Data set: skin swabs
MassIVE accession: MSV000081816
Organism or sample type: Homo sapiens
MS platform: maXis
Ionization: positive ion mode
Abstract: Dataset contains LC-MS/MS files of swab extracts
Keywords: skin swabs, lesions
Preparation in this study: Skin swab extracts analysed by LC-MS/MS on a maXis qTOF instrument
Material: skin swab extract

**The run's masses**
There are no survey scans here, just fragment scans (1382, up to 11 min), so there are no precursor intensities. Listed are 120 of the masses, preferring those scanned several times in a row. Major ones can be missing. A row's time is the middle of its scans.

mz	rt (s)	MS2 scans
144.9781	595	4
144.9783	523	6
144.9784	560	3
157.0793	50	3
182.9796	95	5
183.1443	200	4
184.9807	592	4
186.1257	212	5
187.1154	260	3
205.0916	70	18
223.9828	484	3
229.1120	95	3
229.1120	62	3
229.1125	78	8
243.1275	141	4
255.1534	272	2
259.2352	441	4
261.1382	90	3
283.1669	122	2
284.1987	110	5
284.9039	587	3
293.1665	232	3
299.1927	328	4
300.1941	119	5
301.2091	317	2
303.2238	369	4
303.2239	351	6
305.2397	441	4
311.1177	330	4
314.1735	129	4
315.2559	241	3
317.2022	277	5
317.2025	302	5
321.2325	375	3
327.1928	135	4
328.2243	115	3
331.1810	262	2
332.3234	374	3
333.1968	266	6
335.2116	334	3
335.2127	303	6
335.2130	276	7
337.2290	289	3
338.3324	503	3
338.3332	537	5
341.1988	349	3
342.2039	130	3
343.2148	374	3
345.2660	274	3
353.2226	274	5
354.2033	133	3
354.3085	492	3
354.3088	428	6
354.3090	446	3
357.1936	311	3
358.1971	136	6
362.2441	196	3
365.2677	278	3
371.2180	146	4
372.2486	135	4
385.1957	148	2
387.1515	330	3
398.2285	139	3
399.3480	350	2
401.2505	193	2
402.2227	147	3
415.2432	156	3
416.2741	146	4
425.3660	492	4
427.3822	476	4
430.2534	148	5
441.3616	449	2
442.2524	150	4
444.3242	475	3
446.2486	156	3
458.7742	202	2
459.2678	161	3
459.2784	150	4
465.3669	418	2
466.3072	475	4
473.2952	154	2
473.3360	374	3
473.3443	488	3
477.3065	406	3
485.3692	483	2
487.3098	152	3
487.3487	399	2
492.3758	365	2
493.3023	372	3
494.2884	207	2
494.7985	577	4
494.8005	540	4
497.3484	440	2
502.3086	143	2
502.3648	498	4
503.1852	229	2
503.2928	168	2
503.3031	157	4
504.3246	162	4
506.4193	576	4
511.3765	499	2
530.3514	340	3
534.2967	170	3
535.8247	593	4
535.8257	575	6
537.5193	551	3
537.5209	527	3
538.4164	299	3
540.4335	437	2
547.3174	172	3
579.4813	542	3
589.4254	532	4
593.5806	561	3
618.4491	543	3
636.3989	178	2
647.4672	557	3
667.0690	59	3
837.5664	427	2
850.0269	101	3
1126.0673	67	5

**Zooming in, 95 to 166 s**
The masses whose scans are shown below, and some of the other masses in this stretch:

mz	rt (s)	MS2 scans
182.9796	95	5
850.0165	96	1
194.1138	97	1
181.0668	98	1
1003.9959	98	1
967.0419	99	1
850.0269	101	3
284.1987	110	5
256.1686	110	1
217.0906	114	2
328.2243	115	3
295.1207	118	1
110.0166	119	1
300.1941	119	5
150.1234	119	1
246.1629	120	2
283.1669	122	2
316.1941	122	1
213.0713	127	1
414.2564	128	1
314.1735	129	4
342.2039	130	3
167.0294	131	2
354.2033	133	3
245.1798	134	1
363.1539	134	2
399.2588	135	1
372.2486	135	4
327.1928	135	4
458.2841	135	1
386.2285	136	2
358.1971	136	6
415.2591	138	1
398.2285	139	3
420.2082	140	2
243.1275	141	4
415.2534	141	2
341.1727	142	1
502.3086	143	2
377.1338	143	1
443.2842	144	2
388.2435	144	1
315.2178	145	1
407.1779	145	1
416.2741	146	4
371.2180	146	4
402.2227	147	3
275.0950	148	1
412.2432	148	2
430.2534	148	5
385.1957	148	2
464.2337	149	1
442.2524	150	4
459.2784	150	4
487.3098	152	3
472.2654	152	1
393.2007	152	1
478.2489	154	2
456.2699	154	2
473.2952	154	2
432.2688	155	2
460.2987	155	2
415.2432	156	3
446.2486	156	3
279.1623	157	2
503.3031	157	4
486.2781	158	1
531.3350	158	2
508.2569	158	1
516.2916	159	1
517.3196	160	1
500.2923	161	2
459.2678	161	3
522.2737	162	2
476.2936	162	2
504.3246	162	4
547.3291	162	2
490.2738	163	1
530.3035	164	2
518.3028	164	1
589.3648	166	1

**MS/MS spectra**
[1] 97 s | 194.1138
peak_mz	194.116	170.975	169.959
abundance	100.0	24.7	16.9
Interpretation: Best ion formula, uncertain: C9H17NNaO2+. This ion alone may not settle the call.

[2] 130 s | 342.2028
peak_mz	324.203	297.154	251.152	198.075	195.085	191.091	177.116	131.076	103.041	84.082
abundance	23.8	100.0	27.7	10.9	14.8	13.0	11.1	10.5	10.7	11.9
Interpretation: Small ions: 84.082 C5H10N+.

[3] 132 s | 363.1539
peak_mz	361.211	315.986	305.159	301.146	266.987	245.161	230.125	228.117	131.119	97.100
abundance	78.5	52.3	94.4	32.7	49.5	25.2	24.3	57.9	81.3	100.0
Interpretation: Small ions: 97.100 C7H13+. Ranked ion formulas (unconfirmed): C18H23N2O6+, score 0.13.

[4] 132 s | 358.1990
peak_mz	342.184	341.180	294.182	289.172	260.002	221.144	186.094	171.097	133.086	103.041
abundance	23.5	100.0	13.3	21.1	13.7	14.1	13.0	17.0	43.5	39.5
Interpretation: Best ion formula, uncertain: C21H28NO4+. This scan alone may not settle the call. Some main peaks are unassigned, so the spectrum may be mixed.

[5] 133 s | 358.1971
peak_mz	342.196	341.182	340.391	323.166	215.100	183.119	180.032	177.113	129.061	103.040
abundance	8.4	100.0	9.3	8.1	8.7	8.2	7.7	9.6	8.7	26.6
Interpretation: Best ion formula, uncertain: C21H28NO4+. This scan alone may not settle the call. Some main peaks are unassigned, so the spectrum may be mixed.

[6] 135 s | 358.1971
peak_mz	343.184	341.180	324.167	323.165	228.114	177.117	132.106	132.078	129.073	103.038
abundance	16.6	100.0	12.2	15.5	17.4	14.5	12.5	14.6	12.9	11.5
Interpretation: Best ion formula, uncertain: C21H28NO4+. This scan alone may not settle the call. Some main peaks are unassigned, so the spectrum may be mixed.

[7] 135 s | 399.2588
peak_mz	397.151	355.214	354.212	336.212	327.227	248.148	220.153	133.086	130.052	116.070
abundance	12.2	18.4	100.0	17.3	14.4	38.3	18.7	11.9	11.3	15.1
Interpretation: Small ions: 116.070 C5H10NO2+.

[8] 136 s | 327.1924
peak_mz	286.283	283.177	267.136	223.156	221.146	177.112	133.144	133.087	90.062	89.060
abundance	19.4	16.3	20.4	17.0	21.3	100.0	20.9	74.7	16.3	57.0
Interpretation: Best ion formula, uncertain: C21H27O3+. The call may need more than this one scan.

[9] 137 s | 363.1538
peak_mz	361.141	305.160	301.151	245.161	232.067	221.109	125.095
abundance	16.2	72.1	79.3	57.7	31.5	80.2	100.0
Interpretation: Ranked ion formulas (unconfirmed): C18H23N2O6+, score 0.38.

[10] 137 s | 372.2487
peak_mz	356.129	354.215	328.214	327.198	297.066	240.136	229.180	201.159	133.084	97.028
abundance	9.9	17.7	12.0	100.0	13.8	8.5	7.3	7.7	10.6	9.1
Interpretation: Ranked ion formulas (unconfirmed): C23H34NO3+, score 0.11.

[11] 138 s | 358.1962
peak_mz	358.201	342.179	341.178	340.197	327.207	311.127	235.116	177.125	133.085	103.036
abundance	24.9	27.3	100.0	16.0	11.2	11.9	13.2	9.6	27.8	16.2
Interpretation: Best ion formula, uncertain: C16H28N3O6+. This ion alone may not settle the call. Some main peaks are unassigned, so the spectrum may be mixed.

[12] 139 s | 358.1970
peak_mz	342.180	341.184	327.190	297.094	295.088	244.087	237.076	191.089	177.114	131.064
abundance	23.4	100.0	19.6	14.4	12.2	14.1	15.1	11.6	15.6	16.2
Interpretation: Best ion formula, uncertain: C21H28NO4+. This scan alone may not settle the call. Some main peaks are unassigned, so the spectrum may be mixed.

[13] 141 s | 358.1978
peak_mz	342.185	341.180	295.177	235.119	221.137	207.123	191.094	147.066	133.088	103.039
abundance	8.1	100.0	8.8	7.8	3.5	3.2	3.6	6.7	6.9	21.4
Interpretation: Best ion formula, uncertain: C21H28NO4+. This scan alone may not settle the call. Some main peaks are unassigned, so the spectrum may be mixed.

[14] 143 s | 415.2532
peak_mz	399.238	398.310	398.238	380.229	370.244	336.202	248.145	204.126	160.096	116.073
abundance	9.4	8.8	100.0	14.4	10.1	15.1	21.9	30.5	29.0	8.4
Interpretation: Best ion formula, uncertain: C18H39O10+. This scan alone may not settle the call. Some main peaks are unassigned, so the spectrum may be mixed.

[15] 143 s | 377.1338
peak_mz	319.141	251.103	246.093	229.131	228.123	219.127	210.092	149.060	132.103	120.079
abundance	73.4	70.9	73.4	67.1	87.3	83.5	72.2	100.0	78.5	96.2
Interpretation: Ranked ion formulas (unconfirmed): C18H21N2O7+, score 0.43.

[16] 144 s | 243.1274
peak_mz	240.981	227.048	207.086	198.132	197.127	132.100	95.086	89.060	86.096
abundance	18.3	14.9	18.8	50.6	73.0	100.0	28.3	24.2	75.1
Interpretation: Small ions: 95.086 C7H11+, 86.096 C5H12N+. Often a marker: 86.096 (leucine or isoleucine immonium); isomers are possible.

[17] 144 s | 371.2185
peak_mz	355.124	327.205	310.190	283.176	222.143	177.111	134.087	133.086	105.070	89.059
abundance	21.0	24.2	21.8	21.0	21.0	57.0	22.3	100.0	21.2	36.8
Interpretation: Small ions: 89.059 C4H9O2+. Often a marker: 89.059 (polyethylene glycol unit); isomers are possible.

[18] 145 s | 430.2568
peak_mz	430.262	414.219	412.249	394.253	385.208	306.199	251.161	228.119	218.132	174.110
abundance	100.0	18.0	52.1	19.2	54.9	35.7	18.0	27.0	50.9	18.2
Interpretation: Neutral losses: H2O to 412.249.

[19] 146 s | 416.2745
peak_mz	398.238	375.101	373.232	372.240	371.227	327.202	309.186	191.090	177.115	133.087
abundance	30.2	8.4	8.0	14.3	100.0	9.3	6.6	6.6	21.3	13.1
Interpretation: No annotation.

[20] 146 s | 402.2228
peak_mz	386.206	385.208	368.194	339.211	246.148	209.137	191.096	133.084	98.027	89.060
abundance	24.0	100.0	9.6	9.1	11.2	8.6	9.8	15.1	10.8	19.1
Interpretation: Small ions: 89.060 C4H9O2+. Often a marker: 89.060 (polyethylene glycol unit); isomers are possible.

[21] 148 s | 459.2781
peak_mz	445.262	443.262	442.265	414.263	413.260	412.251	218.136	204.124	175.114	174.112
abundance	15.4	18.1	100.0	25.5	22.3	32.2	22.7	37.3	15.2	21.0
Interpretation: Best ion formula, uncertain: C20H43O11+. This scan alone may not settle the call. Some main peaks are unassigned, so the spectrum may be mixed.

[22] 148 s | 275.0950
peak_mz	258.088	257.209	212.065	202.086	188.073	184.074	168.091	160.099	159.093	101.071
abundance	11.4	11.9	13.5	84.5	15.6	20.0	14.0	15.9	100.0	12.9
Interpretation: Small ions: 101.071 C4H9N2O+. Ranked ion formulas (unconfirmed): C14H16N2O2P+, score 0.65. The first would be C14H15N2O2P as [M+H]+.

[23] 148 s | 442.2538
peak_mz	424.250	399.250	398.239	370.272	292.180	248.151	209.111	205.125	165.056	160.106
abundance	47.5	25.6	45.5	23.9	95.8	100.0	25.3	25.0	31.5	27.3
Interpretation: Neutral losses: HNCO to 399.250.

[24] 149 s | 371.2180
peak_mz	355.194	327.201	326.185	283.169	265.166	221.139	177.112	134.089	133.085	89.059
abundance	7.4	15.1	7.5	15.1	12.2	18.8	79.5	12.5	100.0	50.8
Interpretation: Small ions: 89.059 C4H9O2+. Often a marker: 89.059 (polyethylene glycol unit); isomers are possible.

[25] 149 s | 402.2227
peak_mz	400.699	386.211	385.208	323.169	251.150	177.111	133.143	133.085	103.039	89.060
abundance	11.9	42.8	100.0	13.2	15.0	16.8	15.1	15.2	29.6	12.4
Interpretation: Small ions: 133.143 C5H17N4+, 89.060 C4H9O2+.

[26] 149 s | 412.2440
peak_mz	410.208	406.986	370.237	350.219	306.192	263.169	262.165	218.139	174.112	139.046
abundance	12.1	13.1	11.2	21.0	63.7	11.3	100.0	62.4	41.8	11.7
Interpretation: Neutral losses: C2H2O to 370.237. Ranked ion formulas (unconfirmed): C20H34N3O6+, score 0.09.

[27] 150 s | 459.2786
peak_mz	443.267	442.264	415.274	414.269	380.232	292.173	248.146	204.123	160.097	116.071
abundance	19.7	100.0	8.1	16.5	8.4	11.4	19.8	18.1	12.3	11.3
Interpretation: Best ion formula, uncertain: C20H43O11+. This scan alone may not settle the call. Some main peaks are unassigned, so the spectrum may be mixed.

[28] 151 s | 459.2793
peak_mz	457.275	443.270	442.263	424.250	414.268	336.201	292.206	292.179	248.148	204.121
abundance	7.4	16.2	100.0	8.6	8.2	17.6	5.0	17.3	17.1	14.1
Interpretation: Best ion formula, uncertain: C20H43O11+. This scan alone may not settle the call. Some main peaks are unassigned, so the spectrum may be mixed.

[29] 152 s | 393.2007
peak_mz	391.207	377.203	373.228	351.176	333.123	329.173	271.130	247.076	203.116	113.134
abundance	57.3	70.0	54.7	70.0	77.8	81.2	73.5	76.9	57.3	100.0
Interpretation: Small ions: 113.134 C8H17+.

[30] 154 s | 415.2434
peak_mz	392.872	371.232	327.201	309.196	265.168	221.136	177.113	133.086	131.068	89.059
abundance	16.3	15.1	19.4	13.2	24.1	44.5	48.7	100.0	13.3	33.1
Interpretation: Small ions: 89.059 C4H9O2+. Often a marker: 89.059 (polyethylene glycol unit); isomers are possible. Ranked ion formulas (unconfirmed): C20H35N2O7+, score 0.17.

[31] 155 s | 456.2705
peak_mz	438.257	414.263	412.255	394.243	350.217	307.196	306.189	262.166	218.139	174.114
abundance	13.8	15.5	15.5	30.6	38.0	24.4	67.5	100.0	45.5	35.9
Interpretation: Neutral losses: H2O to 438.257, C2H2O to 414.263. Ranked ion formulas (unconfirmed): C20H43NO8P+, score 0.69; C22H38N3O7+, score 0.30. The first would be C20H42NO8P as [M+H]+. Assuming C20H43NO8P+: assigned ions: 438.257 C20H41NO7P+, 414.263 C18H41NO7P+, 262.166 C12H24NO5+, 218.139 C10H20NO4+, 174.114 C8H16NO3+.

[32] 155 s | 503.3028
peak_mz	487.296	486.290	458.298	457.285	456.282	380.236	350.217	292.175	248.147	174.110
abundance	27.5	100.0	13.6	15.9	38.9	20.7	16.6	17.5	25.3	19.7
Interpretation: Best ion formula, uncertain: C22H47O12+. This scan alone may not settle the call. Some main peaks are unassigned, so the spectrum may be mixed.

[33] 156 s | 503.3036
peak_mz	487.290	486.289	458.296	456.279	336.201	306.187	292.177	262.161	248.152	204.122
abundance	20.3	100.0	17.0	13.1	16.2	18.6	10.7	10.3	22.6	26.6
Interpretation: Best ion formula, uncertain: C22H47O12+. This scan alone may not settle the call. Some main peaks are unassigned, so the spectrum may be mixed.

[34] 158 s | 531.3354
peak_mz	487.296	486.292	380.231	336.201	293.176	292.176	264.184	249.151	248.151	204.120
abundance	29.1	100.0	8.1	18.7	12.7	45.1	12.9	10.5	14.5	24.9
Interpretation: Best ion formula, uncertain: C24H51O12+. This ion alone may not settle the call. Some main peaks are unassigned, so the spectrum may be mixed.

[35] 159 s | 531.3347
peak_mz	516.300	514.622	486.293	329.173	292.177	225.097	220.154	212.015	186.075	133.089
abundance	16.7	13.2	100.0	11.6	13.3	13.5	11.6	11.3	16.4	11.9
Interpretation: Best ion formula, uncertain: C24H51O12+. This ion alone may not settle the call. Some main peaks are unassigned, so the spectrum may be mixed.

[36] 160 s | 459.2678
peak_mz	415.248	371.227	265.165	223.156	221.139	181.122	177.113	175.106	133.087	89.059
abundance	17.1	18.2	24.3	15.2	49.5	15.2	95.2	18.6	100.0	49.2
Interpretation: Small ions: 89.059 C4H9O2+. Often a marker: 89.059 (polyethylene glycol unit); isomers are possible. Ranked ion formulas (unconfirmed): C22H39N2O8+, score 0.20.

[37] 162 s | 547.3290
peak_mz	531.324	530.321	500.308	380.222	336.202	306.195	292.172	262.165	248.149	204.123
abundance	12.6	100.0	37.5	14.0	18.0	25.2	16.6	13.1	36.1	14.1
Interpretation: Best ion formula, uncertain: C24H51O13+. This scan alone may not settle the call. Some main peaks are unassigned, so the spectrum may be mixed.

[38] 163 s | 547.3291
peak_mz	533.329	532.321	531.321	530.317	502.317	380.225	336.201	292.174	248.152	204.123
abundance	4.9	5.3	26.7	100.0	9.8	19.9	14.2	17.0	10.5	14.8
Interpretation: Best ion formula, uncertain: C24H51O13+. This scan alone may not settle the call. Some main peaks are unassigned, so the spectrum may be mixed.

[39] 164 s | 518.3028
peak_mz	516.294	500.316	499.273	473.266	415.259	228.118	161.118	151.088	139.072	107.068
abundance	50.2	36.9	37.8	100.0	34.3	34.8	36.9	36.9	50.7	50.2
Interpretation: No confident match or formula.

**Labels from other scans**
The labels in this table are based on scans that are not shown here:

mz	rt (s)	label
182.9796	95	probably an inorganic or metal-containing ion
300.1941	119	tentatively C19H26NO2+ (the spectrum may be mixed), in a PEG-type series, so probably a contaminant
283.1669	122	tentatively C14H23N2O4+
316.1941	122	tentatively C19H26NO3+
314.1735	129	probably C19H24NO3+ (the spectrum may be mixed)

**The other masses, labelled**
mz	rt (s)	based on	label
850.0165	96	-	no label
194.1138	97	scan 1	tentatively C9H17NNaO2+
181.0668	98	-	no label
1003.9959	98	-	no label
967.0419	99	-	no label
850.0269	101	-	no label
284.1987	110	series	likely an ethoxylated polymer, in a series with steps of C2H4O
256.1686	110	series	likely an ethoxylated polymer, in a series with steps of C2H4O
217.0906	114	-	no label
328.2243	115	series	likely an ethoxylated polymer, in a series with steps of C2H4O
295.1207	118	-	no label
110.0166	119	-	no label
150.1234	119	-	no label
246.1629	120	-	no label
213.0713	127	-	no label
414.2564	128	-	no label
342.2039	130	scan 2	no label
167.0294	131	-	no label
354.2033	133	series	likely an ethoxylated polymer, in a series with steps of C2H4O
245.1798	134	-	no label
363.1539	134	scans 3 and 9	no label
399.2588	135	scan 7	no label
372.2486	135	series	likely an ethoxylated polymer, in a series with steps of C2H4O
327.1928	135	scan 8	tentatively C21H27O3+, in a PEG-type series, so probably a contaminant
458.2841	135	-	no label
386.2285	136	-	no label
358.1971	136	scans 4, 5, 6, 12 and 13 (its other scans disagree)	tentatively C21H28NO4+ (the spectrum may be mixed), in a PEG-type series, so probably a contaminant
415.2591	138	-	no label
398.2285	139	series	likely an ethoxylated polymer, in a series with steps of C2H4O
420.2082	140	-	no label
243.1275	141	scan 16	no label
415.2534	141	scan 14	tentatively C18H39O10+ (the spectrum may be mixed), in a PEG-type series, so probably a contaminant
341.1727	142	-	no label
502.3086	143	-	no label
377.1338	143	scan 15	no label
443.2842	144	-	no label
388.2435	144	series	likely an ethoxylated polymer, in a series with steps of C2H4O
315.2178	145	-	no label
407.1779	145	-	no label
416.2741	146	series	likely an ethoxylated polymer, in a series with steps of C2H4O
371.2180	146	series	likely an ethoxylated polymer, in a series with steps of C2H4O
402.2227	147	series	likely an ethoxylated polymer, in a series with steps of C2H4O
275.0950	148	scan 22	no label
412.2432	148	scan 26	no label
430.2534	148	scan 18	no label
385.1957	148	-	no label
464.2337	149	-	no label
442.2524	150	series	likely an ethoxylated polymer, in a series with steps of C2H4O
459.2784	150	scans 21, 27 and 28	tentatively C20H43O11+ (the spectrum may be mixed), in a PEG-type series, so probably a contaminant
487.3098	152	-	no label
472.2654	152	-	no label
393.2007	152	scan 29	no label
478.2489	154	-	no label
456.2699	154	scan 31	no label
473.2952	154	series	likely an ethoxylated polymer, in a series with steps of C2H4O
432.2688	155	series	likely an ethoxylated polymer, in a series with steps of C2H4O
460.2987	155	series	likely an ethoxylated polymer, in a series with steps of C2H4O
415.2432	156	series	likely an ethoxylated polymer, in a series with steps of C2H4O
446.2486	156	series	likely an ethoxylated polymer, in a series with steps of C2H4O
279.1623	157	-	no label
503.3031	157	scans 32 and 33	tentatively C22H47O12+ (the spectrum may be mixed), in a PEG-type series, so probably a contaminant
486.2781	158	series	likely an ethoxylated polymer, in a series with steps of C2H4O
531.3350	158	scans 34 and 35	tentatively C24H51O12+ (the spectrum may be mixed)
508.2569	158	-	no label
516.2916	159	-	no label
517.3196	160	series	likely an ethoxylated polymer, in a series with steps of C2H4O
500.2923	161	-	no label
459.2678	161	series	likely an ethoxylated polymer, in a series with steps of C2H4O
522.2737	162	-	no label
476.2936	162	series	likely an ethoxylated polymer, in a series with steps of C2H4O
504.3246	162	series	likely an ethoxylated polymer, in a series with steps of C2H4O
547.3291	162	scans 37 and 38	tentatively C24H51O13+ (the spectrum may be mixed), in a PEG-type series, so probably a contaminant
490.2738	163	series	likely an ethoxylated polymer, in a series with steps of C2H4O
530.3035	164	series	likely an ethoxylated polymer, in a series with steps of C2H4O
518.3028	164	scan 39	no label
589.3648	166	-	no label